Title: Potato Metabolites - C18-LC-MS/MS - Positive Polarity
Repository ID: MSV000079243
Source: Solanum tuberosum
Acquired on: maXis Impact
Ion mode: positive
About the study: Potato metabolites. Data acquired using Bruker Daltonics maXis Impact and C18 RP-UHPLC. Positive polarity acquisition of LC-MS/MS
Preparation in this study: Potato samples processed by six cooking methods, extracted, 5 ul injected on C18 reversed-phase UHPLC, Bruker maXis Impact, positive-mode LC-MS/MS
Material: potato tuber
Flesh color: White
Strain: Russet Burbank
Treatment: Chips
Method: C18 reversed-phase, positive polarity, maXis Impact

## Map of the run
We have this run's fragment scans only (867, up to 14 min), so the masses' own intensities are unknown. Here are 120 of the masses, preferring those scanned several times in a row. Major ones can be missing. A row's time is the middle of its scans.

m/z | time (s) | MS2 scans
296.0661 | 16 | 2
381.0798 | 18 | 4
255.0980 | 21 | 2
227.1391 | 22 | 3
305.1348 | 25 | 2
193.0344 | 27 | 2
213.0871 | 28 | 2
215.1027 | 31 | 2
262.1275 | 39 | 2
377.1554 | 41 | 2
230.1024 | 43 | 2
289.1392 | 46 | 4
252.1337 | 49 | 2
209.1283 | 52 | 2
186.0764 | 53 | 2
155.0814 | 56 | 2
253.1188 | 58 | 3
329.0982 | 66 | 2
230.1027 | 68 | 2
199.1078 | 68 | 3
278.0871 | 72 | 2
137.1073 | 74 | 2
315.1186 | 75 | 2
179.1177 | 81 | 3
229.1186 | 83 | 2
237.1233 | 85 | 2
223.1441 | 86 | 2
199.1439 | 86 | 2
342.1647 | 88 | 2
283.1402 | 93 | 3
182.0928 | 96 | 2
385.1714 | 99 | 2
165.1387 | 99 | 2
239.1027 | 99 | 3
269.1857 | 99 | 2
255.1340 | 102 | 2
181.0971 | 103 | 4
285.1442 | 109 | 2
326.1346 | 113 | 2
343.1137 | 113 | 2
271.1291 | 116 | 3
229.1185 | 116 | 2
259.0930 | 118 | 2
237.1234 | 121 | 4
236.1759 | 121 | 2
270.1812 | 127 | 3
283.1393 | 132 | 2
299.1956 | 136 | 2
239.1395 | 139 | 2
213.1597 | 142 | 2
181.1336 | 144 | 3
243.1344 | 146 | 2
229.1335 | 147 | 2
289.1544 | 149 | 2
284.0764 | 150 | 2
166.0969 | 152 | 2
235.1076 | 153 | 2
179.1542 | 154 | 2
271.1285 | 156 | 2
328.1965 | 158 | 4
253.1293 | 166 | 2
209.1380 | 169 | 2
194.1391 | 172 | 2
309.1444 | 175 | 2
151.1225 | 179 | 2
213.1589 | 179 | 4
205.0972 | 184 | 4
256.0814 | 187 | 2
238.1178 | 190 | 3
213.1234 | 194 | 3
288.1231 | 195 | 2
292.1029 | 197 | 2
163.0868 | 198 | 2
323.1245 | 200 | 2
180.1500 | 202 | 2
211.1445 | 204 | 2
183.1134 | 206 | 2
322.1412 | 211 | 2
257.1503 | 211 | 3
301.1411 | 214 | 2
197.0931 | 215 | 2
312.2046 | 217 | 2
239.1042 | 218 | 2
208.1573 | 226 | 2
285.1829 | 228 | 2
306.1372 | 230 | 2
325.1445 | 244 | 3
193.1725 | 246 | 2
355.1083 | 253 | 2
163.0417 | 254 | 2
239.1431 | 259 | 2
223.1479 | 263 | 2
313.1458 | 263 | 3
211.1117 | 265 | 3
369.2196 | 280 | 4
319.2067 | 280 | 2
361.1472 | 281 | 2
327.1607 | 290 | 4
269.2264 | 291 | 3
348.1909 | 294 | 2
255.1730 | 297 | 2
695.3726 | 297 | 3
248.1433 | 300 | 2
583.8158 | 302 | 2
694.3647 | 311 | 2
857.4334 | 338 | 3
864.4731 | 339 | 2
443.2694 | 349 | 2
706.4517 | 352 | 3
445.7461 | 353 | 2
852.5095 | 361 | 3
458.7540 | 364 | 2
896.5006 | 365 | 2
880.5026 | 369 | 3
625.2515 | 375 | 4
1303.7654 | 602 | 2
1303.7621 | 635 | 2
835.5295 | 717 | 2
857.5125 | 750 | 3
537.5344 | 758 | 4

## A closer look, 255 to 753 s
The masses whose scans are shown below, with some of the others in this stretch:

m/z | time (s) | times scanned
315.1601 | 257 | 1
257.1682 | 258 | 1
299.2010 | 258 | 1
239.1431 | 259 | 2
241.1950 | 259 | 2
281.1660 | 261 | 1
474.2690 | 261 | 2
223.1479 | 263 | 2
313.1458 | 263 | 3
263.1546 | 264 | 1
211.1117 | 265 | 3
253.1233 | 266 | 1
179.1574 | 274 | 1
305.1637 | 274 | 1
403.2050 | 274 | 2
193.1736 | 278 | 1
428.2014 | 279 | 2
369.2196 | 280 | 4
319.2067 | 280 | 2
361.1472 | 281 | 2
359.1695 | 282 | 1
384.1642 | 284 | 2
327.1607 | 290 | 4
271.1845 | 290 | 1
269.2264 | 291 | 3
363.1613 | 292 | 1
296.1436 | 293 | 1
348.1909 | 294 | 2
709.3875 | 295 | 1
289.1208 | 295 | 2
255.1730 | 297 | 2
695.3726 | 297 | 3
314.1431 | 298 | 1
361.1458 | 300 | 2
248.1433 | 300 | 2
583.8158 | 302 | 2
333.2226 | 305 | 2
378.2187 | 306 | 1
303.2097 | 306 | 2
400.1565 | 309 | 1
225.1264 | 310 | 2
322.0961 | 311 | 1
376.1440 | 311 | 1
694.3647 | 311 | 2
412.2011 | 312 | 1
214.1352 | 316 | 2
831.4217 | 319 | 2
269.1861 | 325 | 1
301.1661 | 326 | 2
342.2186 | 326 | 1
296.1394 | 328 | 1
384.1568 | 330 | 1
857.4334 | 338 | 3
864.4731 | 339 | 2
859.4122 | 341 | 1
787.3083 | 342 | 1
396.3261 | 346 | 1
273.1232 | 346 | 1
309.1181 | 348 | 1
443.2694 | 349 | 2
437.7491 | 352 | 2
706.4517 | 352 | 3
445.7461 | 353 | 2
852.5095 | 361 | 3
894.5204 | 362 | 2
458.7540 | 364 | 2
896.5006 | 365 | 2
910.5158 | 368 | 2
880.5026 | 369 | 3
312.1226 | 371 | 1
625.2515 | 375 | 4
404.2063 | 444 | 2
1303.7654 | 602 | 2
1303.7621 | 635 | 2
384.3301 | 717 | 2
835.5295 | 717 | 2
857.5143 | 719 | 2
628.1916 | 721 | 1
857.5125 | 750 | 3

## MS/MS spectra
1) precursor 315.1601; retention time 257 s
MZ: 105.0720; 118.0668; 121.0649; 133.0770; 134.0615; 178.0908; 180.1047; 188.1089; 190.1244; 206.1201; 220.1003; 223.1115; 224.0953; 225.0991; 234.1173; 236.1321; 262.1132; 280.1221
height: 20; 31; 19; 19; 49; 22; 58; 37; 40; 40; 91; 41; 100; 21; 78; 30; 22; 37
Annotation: Precursor loses H2O + NH3 to 280.1221, C3H9NO2 to 224.0953. No confident formula. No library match.

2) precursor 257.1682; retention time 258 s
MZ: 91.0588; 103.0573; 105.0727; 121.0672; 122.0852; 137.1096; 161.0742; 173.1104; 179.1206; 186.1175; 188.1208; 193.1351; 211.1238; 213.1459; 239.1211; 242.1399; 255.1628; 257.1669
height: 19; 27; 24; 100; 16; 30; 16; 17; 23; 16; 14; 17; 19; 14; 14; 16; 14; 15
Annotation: Precursor loses C6H6 to 179.1206. Ranked ion formulas (unconfirmed): C13H25N2OS+ 0.32. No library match.

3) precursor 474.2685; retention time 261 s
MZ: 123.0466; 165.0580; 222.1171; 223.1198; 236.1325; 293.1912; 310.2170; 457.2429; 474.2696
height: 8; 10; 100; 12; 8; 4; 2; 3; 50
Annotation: Ranked ion formulas (unconfirmed): C27H40NO4S+ 0.54. If right, neutral C27H39NO4S, [M+H]+. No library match.

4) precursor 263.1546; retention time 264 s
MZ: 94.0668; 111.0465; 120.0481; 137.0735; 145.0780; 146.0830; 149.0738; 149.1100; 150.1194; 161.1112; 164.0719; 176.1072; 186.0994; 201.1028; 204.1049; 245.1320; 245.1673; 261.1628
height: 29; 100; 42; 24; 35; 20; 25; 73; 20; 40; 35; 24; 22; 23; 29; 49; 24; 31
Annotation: No confident formula. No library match.

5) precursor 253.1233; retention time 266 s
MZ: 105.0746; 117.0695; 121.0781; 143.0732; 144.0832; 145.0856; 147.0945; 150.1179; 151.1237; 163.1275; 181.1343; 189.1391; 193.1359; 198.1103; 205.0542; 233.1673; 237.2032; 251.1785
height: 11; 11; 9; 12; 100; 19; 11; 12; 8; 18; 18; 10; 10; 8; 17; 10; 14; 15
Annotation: Low-mass fragments fit 151.1237 C9H15N2+, 117.0695 C9H9+. No confident formula. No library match.

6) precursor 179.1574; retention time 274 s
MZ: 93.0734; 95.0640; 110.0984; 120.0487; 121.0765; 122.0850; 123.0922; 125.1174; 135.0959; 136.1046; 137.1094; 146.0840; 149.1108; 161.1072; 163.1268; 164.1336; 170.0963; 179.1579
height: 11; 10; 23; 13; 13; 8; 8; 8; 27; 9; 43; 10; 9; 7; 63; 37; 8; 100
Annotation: Precursor loses C3H6 to 137.1094. No confident formula. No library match.

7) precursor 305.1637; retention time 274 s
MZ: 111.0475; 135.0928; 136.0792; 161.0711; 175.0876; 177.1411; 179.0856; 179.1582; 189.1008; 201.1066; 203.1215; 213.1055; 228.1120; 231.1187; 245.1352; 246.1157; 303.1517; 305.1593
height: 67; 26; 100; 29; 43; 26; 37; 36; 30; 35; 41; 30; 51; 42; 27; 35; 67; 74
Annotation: No confident formula. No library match.

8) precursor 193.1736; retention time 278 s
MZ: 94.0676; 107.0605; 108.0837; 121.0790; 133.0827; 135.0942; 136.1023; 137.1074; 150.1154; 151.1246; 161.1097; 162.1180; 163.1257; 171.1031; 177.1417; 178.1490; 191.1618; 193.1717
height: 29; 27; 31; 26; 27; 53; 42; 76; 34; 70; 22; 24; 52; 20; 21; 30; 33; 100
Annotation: No confident formula. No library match.

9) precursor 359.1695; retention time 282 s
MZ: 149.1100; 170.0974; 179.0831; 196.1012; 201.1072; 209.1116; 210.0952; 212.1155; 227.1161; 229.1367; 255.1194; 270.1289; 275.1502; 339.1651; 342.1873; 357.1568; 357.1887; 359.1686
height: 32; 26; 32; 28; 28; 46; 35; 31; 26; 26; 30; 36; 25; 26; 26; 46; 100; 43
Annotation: Low-mass fragments fit 170.0974 C12H12N+. No confident formula. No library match.

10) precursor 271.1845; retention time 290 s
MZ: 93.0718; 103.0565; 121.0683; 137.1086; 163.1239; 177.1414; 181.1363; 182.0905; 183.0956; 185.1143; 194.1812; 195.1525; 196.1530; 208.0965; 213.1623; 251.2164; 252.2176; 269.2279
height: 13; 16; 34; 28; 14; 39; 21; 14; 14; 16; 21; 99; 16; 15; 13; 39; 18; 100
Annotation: No confident formula. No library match.

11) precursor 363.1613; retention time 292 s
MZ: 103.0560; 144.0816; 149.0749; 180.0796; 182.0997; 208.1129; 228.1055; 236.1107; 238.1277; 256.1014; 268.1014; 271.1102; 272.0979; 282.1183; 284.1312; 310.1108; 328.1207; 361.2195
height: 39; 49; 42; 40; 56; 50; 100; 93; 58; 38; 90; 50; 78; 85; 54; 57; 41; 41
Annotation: Precursor loses C3H9NO2 to 272.0979. Low-mass fragments fit 144.0816 C10H10N+. No confident formula. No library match.

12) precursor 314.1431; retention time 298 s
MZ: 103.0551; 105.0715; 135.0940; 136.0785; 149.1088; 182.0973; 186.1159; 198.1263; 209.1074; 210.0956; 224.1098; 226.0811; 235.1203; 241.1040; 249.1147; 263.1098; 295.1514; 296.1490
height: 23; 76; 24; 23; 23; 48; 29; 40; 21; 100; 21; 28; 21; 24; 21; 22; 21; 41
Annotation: Low-mass fragments fit 103.0551 C8H7+. No confident formula. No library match.

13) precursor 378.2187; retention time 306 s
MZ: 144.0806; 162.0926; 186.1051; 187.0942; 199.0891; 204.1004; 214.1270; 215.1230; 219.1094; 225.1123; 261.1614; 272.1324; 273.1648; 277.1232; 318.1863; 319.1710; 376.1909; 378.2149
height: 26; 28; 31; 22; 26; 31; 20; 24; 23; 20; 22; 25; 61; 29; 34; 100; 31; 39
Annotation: Low-mass fragments fit 144.0806 C10H10N+. No confident formula. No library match.

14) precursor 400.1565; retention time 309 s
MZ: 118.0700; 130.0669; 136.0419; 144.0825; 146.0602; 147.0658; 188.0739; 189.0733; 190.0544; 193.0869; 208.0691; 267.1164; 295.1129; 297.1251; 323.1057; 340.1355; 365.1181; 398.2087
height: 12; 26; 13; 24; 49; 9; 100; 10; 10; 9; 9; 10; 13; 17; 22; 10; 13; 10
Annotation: Precursor loses H2O + NH3 to 365.1181, C2H4O2 to 340.1355. No confident formula. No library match.

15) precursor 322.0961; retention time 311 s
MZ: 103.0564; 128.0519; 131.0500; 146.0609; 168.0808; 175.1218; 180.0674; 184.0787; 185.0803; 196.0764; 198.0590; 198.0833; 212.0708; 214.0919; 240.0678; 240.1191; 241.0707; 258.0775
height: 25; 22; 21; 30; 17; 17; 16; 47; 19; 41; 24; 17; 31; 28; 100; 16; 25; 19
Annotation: Ranked ion formulas (unconfirmed): C12H20NO7S+ 0.18. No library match.

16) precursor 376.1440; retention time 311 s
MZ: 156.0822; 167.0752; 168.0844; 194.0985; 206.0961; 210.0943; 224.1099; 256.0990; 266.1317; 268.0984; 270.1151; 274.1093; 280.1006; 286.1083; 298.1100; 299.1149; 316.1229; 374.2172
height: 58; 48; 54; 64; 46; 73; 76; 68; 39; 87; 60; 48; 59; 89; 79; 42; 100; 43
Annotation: Precursor loses C2H4O2 to 316.1229. No confident formula. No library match.

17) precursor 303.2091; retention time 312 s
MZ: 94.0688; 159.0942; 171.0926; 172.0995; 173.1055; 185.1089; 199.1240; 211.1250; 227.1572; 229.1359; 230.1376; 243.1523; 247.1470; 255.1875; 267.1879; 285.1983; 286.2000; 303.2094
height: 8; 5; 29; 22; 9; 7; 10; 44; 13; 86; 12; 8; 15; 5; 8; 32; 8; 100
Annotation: Precursor loses H2O to 285.1983, C4H8 to 247.1470. Ranked ion formulas (unconfirmed): C16H32O3P+ 0.71. If right, neutral C16H31O3P, [M+H]+. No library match.

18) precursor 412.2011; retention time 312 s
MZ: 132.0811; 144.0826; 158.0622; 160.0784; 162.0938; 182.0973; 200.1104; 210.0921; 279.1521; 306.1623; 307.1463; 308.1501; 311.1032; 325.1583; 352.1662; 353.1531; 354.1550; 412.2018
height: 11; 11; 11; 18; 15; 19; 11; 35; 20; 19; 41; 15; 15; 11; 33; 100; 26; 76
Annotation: Low-mass fragments fit 132.0811 C9H10N+. No confident formula. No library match.

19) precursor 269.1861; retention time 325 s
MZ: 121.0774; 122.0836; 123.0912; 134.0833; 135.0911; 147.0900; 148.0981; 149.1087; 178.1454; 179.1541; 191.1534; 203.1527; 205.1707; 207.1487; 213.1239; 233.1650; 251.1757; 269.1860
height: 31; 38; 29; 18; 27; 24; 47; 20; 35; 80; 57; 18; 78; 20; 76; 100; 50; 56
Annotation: Fragments: 233.1650 C14H21N2O+, 205.1707 C13H21N2+, 179.1541 C11H19N2+. C14H25N2O3+; most likely C14H24N2O3 as [M+H]+. No structure assigned. Likely class: Diazines.

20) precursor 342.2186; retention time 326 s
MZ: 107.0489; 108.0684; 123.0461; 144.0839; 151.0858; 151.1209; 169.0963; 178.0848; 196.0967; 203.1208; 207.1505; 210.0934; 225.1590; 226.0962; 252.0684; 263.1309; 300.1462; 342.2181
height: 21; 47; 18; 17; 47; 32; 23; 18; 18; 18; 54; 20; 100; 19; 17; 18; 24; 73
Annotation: Ranked ion formulas (unconfirmed): C20H28N3O2+ 0.18. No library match.

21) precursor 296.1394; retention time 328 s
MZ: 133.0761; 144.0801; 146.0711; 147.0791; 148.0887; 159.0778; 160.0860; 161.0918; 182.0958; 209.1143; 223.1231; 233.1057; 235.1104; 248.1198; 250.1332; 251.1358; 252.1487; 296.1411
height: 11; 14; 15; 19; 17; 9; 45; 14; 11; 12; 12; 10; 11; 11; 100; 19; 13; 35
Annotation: Composition C17H18N3O2+; not identified further.

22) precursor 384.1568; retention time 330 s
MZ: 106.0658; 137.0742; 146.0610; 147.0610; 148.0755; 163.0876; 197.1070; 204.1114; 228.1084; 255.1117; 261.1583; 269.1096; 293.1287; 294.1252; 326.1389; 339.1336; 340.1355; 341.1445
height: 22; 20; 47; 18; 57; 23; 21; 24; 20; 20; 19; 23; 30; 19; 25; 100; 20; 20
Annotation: Precursor loses CH3NO to 339.1336. Low-mass fragments fit 106.0658 C7H8N+. No confident formula. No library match.

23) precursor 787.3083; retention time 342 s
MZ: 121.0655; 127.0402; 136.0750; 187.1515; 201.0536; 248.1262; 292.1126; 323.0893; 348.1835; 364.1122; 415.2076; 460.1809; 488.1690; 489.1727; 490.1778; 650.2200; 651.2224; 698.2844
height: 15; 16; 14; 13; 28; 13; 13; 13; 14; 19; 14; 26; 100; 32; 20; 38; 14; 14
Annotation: Fragments: 650.2200 C34H36NO12+, 488.1690 C28H26NO7+, 201.0536 C12H9O3+. Tentative composition C42H47N2O13+.

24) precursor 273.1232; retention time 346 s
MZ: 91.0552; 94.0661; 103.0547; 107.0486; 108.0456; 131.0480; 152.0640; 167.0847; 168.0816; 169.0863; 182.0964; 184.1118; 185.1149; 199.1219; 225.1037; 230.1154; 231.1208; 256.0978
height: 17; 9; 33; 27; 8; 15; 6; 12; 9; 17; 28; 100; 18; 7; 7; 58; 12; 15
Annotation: Peaks explained: 184.1118 C13H14N+, 182.0964 C13H12N+, 169.0863 C9H13O3+, 107.0486 C7H7O+, 103.0547 C8H7+, 91.0552 C7H7+. C15H17N2O3+; most likely C15H16N2O3 as [M+H]+. No structure assigned.

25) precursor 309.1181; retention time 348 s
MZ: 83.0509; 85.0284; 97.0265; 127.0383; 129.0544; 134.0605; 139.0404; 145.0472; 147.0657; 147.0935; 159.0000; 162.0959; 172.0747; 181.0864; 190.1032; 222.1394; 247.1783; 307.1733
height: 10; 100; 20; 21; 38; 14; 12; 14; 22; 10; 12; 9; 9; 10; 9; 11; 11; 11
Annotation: Fragment formulas: 129.0544 C6H9O3+, 85.0284 C4H5O2+. Composition C12H21O9+; not identified further.
Candidates, with the chance of each:
  Neohesperidose, CC1OC(OC2C(O)OC(CO)C(O)C2O)C(O)C(O)C1O as [M+H-H2O]+, p=0.23
  OC=C1CCC(CO)(OC2OC(CO)C(O)C(O)C2O)O1 as [M+H]+, p=0.04
  OCC1OC(OC2C(CO)OCC(O)C2O)C(O)C(O)C1O as [M+H-H2O]+, p=0.03
  none of these, p=0.70

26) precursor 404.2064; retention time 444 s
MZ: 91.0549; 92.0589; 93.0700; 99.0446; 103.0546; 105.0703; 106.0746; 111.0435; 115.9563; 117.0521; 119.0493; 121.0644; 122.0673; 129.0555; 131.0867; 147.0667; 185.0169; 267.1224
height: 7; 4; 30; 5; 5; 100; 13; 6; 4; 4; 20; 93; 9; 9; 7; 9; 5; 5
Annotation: Fragment formulas: 121.0644 C8H9O+, 119.0493 C8H7O+, 105.0703 C8H9+, 93.0700 C7H9+. C22H30NO6+; most likely C22H26O6 as [M+NH4]+. No structure assigned.
Candidates for C22H26O6 [M+NH4]+, with the chance of each:
  Cc1ccc(C2OC3COC(c4ccc(C)cc4)OC3C(C(O)CO)O2)cc1, p=0.47
  Cc1ccc(C2OCC(C(O)C(O)C3COC(c4ccc(C)cc4)O3)O2)cc1, p=0.09
  Cc1ccccc1C1OC2COC(c3ccccc3C)OC2C(C(O)CO)O1, p=0.04
  Cc1ccc(C2OCC(C3OC(c4ccc(C)cc4)OC3C(O)CO)O2)cc1, p=0.03
  none of these, p=0.37

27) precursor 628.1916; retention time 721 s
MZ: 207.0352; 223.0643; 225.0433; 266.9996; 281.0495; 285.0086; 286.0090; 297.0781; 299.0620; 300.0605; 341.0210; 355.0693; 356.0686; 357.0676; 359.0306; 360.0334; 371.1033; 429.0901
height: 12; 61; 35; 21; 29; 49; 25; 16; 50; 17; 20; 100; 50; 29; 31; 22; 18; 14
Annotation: Peaks explained: 356.0686 C7H18NO15+, 299.0620 C9H15O11+, 285.0086 C7H9O12+. Formula only (level 4): ion C27H34NO16+; adduct uncertain.

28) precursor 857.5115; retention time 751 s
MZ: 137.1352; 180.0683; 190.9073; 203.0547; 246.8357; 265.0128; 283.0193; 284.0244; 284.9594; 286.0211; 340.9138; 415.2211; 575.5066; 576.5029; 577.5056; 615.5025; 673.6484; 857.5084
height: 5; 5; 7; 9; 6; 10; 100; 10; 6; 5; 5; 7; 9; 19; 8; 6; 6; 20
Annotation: Fragments: 575.5066 C37H67O4+, 203.0547 C8H11O6+. C43H79NaO13P+; most likely C43H79O13P as [M+Na]+. No structure assigned. Likely class: Glycerophospholipids.

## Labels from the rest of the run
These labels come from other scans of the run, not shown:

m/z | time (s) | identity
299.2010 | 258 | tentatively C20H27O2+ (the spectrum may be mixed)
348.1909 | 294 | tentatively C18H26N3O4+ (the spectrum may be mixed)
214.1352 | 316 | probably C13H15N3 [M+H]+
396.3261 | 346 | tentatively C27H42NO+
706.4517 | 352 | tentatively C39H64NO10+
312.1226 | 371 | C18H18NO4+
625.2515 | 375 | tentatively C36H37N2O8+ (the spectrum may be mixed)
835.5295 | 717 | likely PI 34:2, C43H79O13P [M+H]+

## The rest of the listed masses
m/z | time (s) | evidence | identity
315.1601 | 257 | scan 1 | not assigned
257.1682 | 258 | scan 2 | not assigned
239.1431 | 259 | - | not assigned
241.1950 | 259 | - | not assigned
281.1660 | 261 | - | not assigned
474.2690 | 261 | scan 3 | not assigned
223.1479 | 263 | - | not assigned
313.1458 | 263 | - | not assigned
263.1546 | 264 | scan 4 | not assigned
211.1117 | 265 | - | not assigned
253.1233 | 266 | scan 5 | not assigned
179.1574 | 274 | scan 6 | not assigned
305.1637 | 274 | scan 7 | not assigned
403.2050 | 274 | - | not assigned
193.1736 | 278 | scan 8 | not assigned
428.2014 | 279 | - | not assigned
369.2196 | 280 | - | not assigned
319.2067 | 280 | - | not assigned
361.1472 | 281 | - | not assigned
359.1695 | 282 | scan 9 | not assigned
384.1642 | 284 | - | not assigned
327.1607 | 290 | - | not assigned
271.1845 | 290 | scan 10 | not assigned
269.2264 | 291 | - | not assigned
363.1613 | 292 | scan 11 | not assigned
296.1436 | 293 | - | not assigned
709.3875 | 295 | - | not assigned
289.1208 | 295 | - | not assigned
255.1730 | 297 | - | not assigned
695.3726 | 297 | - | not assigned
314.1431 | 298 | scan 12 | not assigned
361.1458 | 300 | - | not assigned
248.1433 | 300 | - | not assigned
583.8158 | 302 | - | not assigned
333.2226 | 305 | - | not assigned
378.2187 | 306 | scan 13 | not assigned
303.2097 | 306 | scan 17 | not assigned
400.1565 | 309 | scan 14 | not assigned
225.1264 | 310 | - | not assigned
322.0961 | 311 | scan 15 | not assigned
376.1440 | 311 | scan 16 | not assigned
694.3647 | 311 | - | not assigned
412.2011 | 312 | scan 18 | not assigned
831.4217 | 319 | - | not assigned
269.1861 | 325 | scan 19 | probably C14H24N2O3 [M+H]+
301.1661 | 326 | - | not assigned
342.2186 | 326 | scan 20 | not assigned
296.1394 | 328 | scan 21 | C17H18N3O2+
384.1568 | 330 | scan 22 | not assigned
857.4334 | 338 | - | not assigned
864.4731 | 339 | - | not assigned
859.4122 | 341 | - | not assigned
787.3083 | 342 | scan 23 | tentatively C42H47N2O13+
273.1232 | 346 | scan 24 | probably C15H16N2O3 [M+H]+
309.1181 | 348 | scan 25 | C12H21O9+
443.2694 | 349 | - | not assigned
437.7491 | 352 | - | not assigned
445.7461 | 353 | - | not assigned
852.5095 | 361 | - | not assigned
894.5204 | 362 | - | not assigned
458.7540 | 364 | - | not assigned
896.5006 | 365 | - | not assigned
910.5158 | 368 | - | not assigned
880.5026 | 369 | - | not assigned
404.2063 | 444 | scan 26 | probably C22H26O6 [M+NH4]+
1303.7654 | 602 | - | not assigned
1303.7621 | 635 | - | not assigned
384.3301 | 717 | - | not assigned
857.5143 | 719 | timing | probably [M+Na]+ of the molecule that gives 835.5295 (likely PI 34:2)
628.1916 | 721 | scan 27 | C27H34NO16+
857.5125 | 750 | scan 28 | probably C43H79O13P [M+Na]+

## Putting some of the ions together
- At 717 s, 2 masses probably come from one molecule, likely PI 34:2 (C43H79O13P): 835.5295 [M+H]+ and 857.5143 [M+Na]+.